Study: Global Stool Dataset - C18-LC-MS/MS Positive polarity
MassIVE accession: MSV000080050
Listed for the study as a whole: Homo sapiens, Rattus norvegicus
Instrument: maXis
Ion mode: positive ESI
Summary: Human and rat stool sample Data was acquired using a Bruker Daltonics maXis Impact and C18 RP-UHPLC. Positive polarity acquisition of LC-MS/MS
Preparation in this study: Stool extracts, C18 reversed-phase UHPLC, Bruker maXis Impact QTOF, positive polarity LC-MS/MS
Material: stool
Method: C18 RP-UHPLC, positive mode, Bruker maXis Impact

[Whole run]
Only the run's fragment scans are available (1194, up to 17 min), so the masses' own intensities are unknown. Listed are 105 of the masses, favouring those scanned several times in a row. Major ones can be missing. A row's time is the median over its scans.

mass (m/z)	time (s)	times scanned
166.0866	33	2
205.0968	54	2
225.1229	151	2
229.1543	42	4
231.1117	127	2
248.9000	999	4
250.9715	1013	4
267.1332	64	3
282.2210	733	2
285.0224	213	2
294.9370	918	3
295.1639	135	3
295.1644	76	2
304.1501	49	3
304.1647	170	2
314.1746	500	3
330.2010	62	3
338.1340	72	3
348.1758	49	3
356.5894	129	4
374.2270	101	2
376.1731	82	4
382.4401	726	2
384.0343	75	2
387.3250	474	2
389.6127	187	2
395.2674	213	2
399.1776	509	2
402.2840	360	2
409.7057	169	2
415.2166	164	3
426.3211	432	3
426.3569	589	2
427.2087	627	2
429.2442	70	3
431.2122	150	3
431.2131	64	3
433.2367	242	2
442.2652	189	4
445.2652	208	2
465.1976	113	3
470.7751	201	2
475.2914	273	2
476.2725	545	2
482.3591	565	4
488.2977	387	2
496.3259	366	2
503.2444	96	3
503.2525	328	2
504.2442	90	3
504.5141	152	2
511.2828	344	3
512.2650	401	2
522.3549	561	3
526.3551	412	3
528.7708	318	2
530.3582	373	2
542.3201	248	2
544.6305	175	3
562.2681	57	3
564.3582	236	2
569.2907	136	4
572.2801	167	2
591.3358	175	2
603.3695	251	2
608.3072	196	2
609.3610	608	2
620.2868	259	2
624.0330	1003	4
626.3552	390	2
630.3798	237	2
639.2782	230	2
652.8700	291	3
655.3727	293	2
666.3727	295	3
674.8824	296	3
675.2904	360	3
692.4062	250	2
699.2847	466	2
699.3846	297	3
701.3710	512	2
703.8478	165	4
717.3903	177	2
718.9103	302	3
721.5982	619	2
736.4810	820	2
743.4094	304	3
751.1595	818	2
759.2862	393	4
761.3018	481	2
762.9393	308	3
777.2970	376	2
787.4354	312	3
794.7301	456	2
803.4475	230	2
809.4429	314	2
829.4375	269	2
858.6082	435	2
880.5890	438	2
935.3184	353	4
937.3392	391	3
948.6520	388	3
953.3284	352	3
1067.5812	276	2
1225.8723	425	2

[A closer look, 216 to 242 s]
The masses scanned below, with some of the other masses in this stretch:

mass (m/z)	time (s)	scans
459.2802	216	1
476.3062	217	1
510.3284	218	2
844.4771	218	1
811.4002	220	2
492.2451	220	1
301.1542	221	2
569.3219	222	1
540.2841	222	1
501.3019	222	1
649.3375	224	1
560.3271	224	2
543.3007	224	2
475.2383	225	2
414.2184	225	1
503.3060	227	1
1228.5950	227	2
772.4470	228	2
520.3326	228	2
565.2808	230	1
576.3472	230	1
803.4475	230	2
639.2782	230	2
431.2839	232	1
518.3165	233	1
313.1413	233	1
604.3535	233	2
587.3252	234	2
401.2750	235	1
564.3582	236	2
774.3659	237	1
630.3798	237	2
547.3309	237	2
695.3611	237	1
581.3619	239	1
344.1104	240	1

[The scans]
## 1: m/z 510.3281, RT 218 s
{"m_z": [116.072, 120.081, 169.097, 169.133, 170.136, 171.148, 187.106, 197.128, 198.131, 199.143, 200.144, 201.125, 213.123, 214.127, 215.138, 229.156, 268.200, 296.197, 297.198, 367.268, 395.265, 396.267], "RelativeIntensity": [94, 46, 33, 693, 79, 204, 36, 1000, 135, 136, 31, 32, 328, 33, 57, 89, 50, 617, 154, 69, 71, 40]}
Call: Ion C25H44N5O6+, likely [M+H]+ of C25H43N5O6; structure open. Class: Polypeptides.
Structure candidates for C25H43N5O6 [M+H]+, most likely first: CC(C)C(NC(=O)C1CCCN1)C(=O)NC(C(=O)NC(C(=O)N1CCCC1C(=O)O)C(C)C)C(C)C (in silico) 16%; CC(C)C(N)C(=O)NC(C(=O)N1CCCC1C(=O)NC(C(=O)N1CCCC1C(=O)O)C(C)C)C(C)C 8%; CC(C)C(N)C(=O)NC(C(=O)NC(C(=O)N1CCCC1C(=O)N1CCCC1C(=O)O)C(C)C)C(C)C 7%; something else 69%
Peaks: 120.081 C8H10N+; 169.133 C9H17N2O+; 171.148 C9H19N2O+; 197.128 C10H17N2O2+; 199.143 C10H19N2O2+; 213.123 C10H17N2O3+; 215.138 C10H19N2O3+; 268.200 C14H26N3O2+; 296.197 C15H26N3O3+; 367.268 C19H35N4O3+; 395.265 C20H35N4O4+

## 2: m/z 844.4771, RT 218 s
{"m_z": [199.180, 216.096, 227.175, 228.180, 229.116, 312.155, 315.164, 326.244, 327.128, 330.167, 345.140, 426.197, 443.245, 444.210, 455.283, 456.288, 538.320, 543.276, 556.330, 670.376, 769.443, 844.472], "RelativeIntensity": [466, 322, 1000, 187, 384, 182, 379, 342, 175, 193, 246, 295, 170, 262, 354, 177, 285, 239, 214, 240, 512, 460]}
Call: Precursor loses C2H5NO2 to 769.443. No formula scored well. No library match.

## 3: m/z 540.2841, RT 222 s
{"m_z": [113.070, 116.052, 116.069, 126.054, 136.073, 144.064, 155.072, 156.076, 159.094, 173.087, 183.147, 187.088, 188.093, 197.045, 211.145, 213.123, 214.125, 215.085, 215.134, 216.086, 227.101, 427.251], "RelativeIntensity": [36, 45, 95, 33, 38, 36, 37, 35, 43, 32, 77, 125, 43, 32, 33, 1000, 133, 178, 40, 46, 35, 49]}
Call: Ion C25H42N5O6S+, likely [M+H]+ of C25H41N5O6S; structure open.
Peaks: 116.052 C5H10NS+; 159.094 C7H15N2S+; 187.088 C8H15N2OS+; 213.123 C10H17N2O3+

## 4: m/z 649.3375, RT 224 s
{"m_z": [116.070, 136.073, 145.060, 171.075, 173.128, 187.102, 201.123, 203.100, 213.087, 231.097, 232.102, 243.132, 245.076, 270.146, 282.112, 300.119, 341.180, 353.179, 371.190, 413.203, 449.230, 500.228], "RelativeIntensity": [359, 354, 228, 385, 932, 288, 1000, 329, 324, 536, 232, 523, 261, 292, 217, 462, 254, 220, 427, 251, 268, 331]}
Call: By mass alone: 145.060 C5H9N2O3+, 116.070 C5H10NO2+. No formula scored well. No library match.

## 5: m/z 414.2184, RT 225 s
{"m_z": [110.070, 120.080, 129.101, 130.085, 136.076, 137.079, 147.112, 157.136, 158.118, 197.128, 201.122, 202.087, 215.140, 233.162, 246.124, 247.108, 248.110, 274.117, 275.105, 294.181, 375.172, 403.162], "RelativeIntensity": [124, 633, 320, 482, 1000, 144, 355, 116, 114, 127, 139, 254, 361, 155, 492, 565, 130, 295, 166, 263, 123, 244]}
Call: By mass alone: 158.118 C8H16NO2+, 120.080 C8H10N+. Often a marker: 120.080 (phenylalanine immonium); isomers are possible. No formula scored well. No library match.

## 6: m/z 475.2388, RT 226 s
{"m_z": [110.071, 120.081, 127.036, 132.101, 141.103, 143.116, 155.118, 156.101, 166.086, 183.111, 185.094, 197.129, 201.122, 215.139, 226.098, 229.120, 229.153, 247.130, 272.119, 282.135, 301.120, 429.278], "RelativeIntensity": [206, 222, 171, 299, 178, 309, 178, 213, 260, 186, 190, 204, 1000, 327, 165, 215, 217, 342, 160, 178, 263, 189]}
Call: By mass alone: 141.103 C7H13N2O+, 120.081 C8H10N+. Often a marker: 120.081 (phenylalanine immonium); isomers are possible. No formula scored well. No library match.

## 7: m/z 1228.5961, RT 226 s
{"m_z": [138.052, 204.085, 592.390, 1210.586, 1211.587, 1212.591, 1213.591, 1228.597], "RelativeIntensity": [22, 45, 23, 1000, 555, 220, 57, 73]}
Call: Ion C56H94NO28+, likely [M+H]+ of C56H93NO28; structure open. Class: Steroids and steroid derivatives.
Peaks: 204.085 C8H14NO5+; 1210.586 C56H92NO27+; 1211.587 C56H93NO27+•; 1228.597 C56H94NO28+ precursor

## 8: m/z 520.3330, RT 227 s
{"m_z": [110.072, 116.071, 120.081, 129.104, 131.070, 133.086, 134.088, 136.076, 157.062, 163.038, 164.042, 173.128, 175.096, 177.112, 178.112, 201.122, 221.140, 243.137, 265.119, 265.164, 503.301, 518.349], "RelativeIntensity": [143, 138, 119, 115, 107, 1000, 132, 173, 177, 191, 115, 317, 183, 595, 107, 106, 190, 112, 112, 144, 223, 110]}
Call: Likely undecaethylene glycol, OCCOCCOCCOCCOCCOCCOCCOCCOCCOCCOCCO (C22H46O12, [M+NH4]+). Class: Organooxygen compounds.
Structure candidates for C22H46O12 [M+NH4]+, most likely first: undecaethylene glycol, OCCOCCOCCOCCOCCOCCOCCOCCOCCOCCOCCO 81%; something else 19%
Peaks: 131.070 C6H11O3+; 133.086 C6H13O3+ (piece *CCOCCOCCO); 163.038 C9H7O3+; 175.096 C8H15O4+; 177.112 C8H17O4+ (piece *CCOCCOCCOCCO); 221.140 C13H19NO2+•; 243.137 C16H19O2+; 265.119 C18H17O2+; 265.164 C12H25O6+ (piece *CCOCCOCCOCCOCCOCCO); 503.301 C22H47O12+

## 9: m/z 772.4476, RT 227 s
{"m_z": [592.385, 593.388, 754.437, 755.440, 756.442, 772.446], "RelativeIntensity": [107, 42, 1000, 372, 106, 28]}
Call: Ion C39H66NO14+, likely [M+H]+ of C39H65NO14; structure open.
Peaks: 592.385 C33H54NO8+; 754.437 C39H64NO13+; 772.446 C39H66NO14+ precursor

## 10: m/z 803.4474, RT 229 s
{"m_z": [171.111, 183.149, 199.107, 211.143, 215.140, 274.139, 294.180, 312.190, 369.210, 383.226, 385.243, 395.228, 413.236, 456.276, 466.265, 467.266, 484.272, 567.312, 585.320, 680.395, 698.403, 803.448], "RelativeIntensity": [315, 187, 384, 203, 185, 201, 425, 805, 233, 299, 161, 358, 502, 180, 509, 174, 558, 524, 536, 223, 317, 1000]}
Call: Ion C35H63N8O13+, likely [M+H]+ of C35H62N8O13; structure open. Class: Polypeptides.
Peaks: 183.149 C10H19N2O+; 199.107 C9H15N2O3+; 211.143 C11H19N2O2+; 215.140 C10H19N2O3+; 294.180 C15H24N3O3+; 698.403 C32H56N7O10+; 803.448 C35H63N8O13+ precursor

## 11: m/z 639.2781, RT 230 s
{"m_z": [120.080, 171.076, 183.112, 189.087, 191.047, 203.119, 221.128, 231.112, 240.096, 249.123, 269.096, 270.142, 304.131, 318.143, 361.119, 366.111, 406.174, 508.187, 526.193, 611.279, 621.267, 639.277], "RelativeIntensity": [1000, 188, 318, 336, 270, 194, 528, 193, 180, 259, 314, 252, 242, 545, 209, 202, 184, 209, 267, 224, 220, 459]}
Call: Precursor loses H2O to 621.267, CO to 611.279. By mass alone: 120.080 C8H10N+. Often a marker: 120.080 (phenylalanine immonium); isomers are possible. Formula candidates: C30H43N2O13+, score 0.10. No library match.

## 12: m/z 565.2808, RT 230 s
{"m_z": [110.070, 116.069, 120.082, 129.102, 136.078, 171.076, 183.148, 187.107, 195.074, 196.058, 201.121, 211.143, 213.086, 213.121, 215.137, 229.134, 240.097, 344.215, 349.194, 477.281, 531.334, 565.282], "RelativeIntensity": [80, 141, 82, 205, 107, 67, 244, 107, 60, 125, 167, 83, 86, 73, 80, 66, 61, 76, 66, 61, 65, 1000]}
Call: By mass alone: 120.082 C8H10N+, 116.069 C5H10NO2+. Often a marker: 120.082 (phenylalanine immonium); isomers are possible. No formula scored well. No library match.

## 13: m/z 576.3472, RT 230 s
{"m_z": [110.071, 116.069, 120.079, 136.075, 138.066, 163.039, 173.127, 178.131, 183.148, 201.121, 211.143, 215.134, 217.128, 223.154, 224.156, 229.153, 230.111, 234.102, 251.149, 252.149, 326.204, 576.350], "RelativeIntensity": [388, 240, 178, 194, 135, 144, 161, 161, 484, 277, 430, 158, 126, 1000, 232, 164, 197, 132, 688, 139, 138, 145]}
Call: Ion C28H46N7O6+, likely [M+H]+ of C28H45N7O6; structure open. Class: Polypeptides. This scan alone may not settle the call.
Peaks: 110.071 C5H8N3+; 120.079 C8H10N+; 136.075 C8H10NO+; 138.066 C6H8N3O+; 163.039 C9H7O3+; 173.127 C8H17N2O2+; 183.148 C10H19N2O+; 211.143 C11H19N2O2+; 217.128 C8H17N4O3+; 229.153 C11H21N2O3+; 230.111 C7H14N6O3+•; 234.102 C15H12N3+; 252.149 C16H18N3+; 576.350 C28H46N7O6+ precursor

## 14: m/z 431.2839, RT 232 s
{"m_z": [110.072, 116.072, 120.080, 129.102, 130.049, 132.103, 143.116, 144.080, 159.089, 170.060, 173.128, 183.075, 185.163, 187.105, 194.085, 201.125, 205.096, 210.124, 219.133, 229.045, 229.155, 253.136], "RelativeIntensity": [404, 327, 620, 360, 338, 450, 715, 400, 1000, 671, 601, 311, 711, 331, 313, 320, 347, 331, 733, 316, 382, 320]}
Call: By mass alone: 144.080 C10H10N+, 130.049 C5H8NO3+, 120.080 C8H10N+. Often a marker: 120.080 (phenylalanine immonium); isomers are possible. No formula scored well. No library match.

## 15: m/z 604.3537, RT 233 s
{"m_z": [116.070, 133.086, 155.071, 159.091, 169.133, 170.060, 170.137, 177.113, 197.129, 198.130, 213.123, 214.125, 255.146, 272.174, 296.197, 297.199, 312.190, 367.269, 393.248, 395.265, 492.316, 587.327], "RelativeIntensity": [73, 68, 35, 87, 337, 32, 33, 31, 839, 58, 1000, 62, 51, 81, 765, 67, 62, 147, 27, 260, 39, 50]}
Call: Tentative composition C26H54NO14+. This scan alone may not settle the call. Some main peaks are unassigned, so the spectrum may be mixed.

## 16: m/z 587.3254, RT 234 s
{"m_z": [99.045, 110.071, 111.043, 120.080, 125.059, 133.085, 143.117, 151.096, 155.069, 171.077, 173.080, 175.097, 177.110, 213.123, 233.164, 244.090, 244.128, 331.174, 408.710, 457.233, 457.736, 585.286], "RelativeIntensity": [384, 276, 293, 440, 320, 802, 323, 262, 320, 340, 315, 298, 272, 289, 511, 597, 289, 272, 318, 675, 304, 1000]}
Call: No formula scored well. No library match.

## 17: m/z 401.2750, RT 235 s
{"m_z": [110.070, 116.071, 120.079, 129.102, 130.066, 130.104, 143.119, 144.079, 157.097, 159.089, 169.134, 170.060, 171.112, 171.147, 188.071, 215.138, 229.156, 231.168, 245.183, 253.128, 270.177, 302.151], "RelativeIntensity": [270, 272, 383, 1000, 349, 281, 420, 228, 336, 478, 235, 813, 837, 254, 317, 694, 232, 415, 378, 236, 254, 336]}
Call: By mass alone: 130.066 C9H8N+, 116.071 C5H10NO2+. Often a marker: 130.066 (indole methylene); isomers are possible. No formula scored well. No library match.

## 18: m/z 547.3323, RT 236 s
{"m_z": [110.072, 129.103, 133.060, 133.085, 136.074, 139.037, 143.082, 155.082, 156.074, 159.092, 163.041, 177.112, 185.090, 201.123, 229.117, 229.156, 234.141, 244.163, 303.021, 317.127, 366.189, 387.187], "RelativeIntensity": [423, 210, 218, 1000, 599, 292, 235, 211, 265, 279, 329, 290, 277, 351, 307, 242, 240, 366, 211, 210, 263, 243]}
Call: By mass alone: 129.103 C6H13N2O+. No formula scored well. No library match.

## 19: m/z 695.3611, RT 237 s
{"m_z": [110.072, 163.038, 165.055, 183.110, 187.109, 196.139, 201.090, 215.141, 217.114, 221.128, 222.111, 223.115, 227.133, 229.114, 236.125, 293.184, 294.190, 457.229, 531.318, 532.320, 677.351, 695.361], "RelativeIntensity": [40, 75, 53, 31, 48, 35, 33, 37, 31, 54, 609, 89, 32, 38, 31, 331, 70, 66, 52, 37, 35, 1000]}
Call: Ion C37H51N4O9+, likely [M+H]+ of C37H50N4O9; structure open. Class: Phenols.
Structure candidates for C37H50N4O9 [M+H]+, most likely first: NCCCN(CCCCN(CCCNC(=O)CCc1ccc(O)c(O)c1)C(=O)CCc1ccc(O)c(O)c1)C(=O)CCc1ccc(O)c(O)c1 19%; O=C(CCc1ccc(O)c(O)c1)NCCCNCCCCN(CCCNC(=O)CCc1ccc(O)c(O)c1)C(=O)CCc1ccc(O)c(O)c1 (in silico) 19%; something else 62%
Peaks: 163.038 C9H7O3+; 165.055 C9H9O3+; 201.090 C13H13O2+; 221.128 C12H17N2O2+; 222.111 C12H16NO3+; 227.133 C6H19N4O5+; 229.114 C5H17N4O6+; 293.184 C16H25N2O3+; 677.351 C37H49N4O8+; 695.361 C37H51N4O9+ precursor

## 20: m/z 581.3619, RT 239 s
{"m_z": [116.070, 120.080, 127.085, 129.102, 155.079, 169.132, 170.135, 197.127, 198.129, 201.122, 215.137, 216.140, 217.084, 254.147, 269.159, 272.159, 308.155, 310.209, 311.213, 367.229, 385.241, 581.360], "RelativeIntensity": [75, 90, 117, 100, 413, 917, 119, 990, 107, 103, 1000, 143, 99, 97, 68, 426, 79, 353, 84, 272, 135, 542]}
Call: Ion C28H49N6O7+, likely [M+H]+ of C28H48N6O7; structure open. Class: Polypeptides.
Structure candidates for C28H48N6O7 [M+H]+, most likely first: CC(C)CC(NC(=O)C(NC(=O)C1CCCN1)C(C)C)C(=O)NCC(=O)N1CCCC1C(=O)NC(C(=O)O)C(C)C 19%; something else 81%
Peaks: 116.070 C5H10NO2+; 120.080 C8H10N+; 129.102 C6H13N2O+; 155.079 C5H9N5O+•; 197.127 C10H17N2O2+; 201.122 C9H17N2O3+; 215.137 C10H19N2O3+; 217.084 C13H13O3+; 272.159 C12H22N3O4+; 308.155 C10H22N5O6+; 367.229 C13H31N6O6+; 581.360 C28H49N6O7+ precursor

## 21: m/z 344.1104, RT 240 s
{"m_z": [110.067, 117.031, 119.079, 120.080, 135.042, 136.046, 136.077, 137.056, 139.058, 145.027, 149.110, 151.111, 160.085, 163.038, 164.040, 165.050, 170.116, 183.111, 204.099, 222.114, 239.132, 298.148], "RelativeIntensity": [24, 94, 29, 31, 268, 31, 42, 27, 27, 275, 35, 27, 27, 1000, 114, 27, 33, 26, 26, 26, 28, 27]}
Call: Tentative composition C18H18NO6+.
Peaks: 135.042 C8H7O2+; 145.027 C9H5O2+; 163.038 C9H7O3+

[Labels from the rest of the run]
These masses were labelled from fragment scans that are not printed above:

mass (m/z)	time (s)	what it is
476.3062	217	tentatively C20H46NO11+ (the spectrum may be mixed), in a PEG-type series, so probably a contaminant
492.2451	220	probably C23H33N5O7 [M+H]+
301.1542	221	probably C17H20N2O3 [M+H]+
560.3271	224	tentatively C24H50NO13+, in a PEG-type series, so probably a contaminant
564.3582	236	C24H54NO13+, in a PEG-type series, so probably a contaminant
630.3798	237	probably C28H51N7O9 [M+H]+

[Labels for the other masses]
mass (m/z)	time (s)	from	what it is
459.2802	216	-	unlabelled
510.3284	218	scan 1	probably C25H43N5O6 [M+H]+
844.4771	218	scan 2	unlabelled
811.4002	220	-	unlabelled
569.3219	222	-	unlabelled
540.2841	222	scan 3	probably C25H41N5O6S [M+H]+
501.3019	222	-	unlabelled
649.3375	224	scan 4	unlabelled
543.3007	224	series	probably an ethoxylated polymer, one of a series with steps of C2H4O
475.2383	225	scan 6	unlabelled
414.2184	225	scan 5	unlabelled
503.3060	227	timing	probably [M+H]+ of the molecule that gives 520.3326 (likely undecaethylene glycol), usually a lab contaminant
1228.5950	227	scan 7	probably C56H93NO28 [M+H]+
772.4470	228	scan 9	probably C39H65NO14 [M+H]+
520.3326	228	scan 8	likely undecaethylene glycol, C22H46O12 [M+NH4]+, usually a lab contaminant
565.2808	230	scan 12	unlabelled
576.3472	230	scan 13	probably C28H45N7O6 [M+H]+
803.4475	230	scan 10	probably C35H62N8O13 [M+H]+
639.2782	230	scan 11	unlabelled
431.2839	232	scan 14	unlabelled
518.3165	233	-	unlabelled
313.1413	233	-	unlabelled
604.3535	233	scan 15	tentatively C26H54NO14+ (the spectrum may be mixed), in a PEG-type series, so probably a contaminant
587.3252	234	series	probably an ethoxylated polymer, one of a series with steps of C2H4O
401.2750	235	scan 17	unlabelled
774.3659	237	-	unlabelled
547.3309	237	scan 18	unlabelled
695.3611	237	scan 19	probably C37H50N4O9 [M+H]+
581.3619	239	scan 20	probably C28H48N6O7 [M+H]+
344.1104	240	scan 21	tentatively C18H18NO6+

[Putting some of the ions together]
- At 228 s, 2 masses probably come from one molecule, likely undecaethylene glycol (C22H46O12), usually a lab contaminant: 520.3326 [M+NH4]+ and 503.3060 [M+H]+.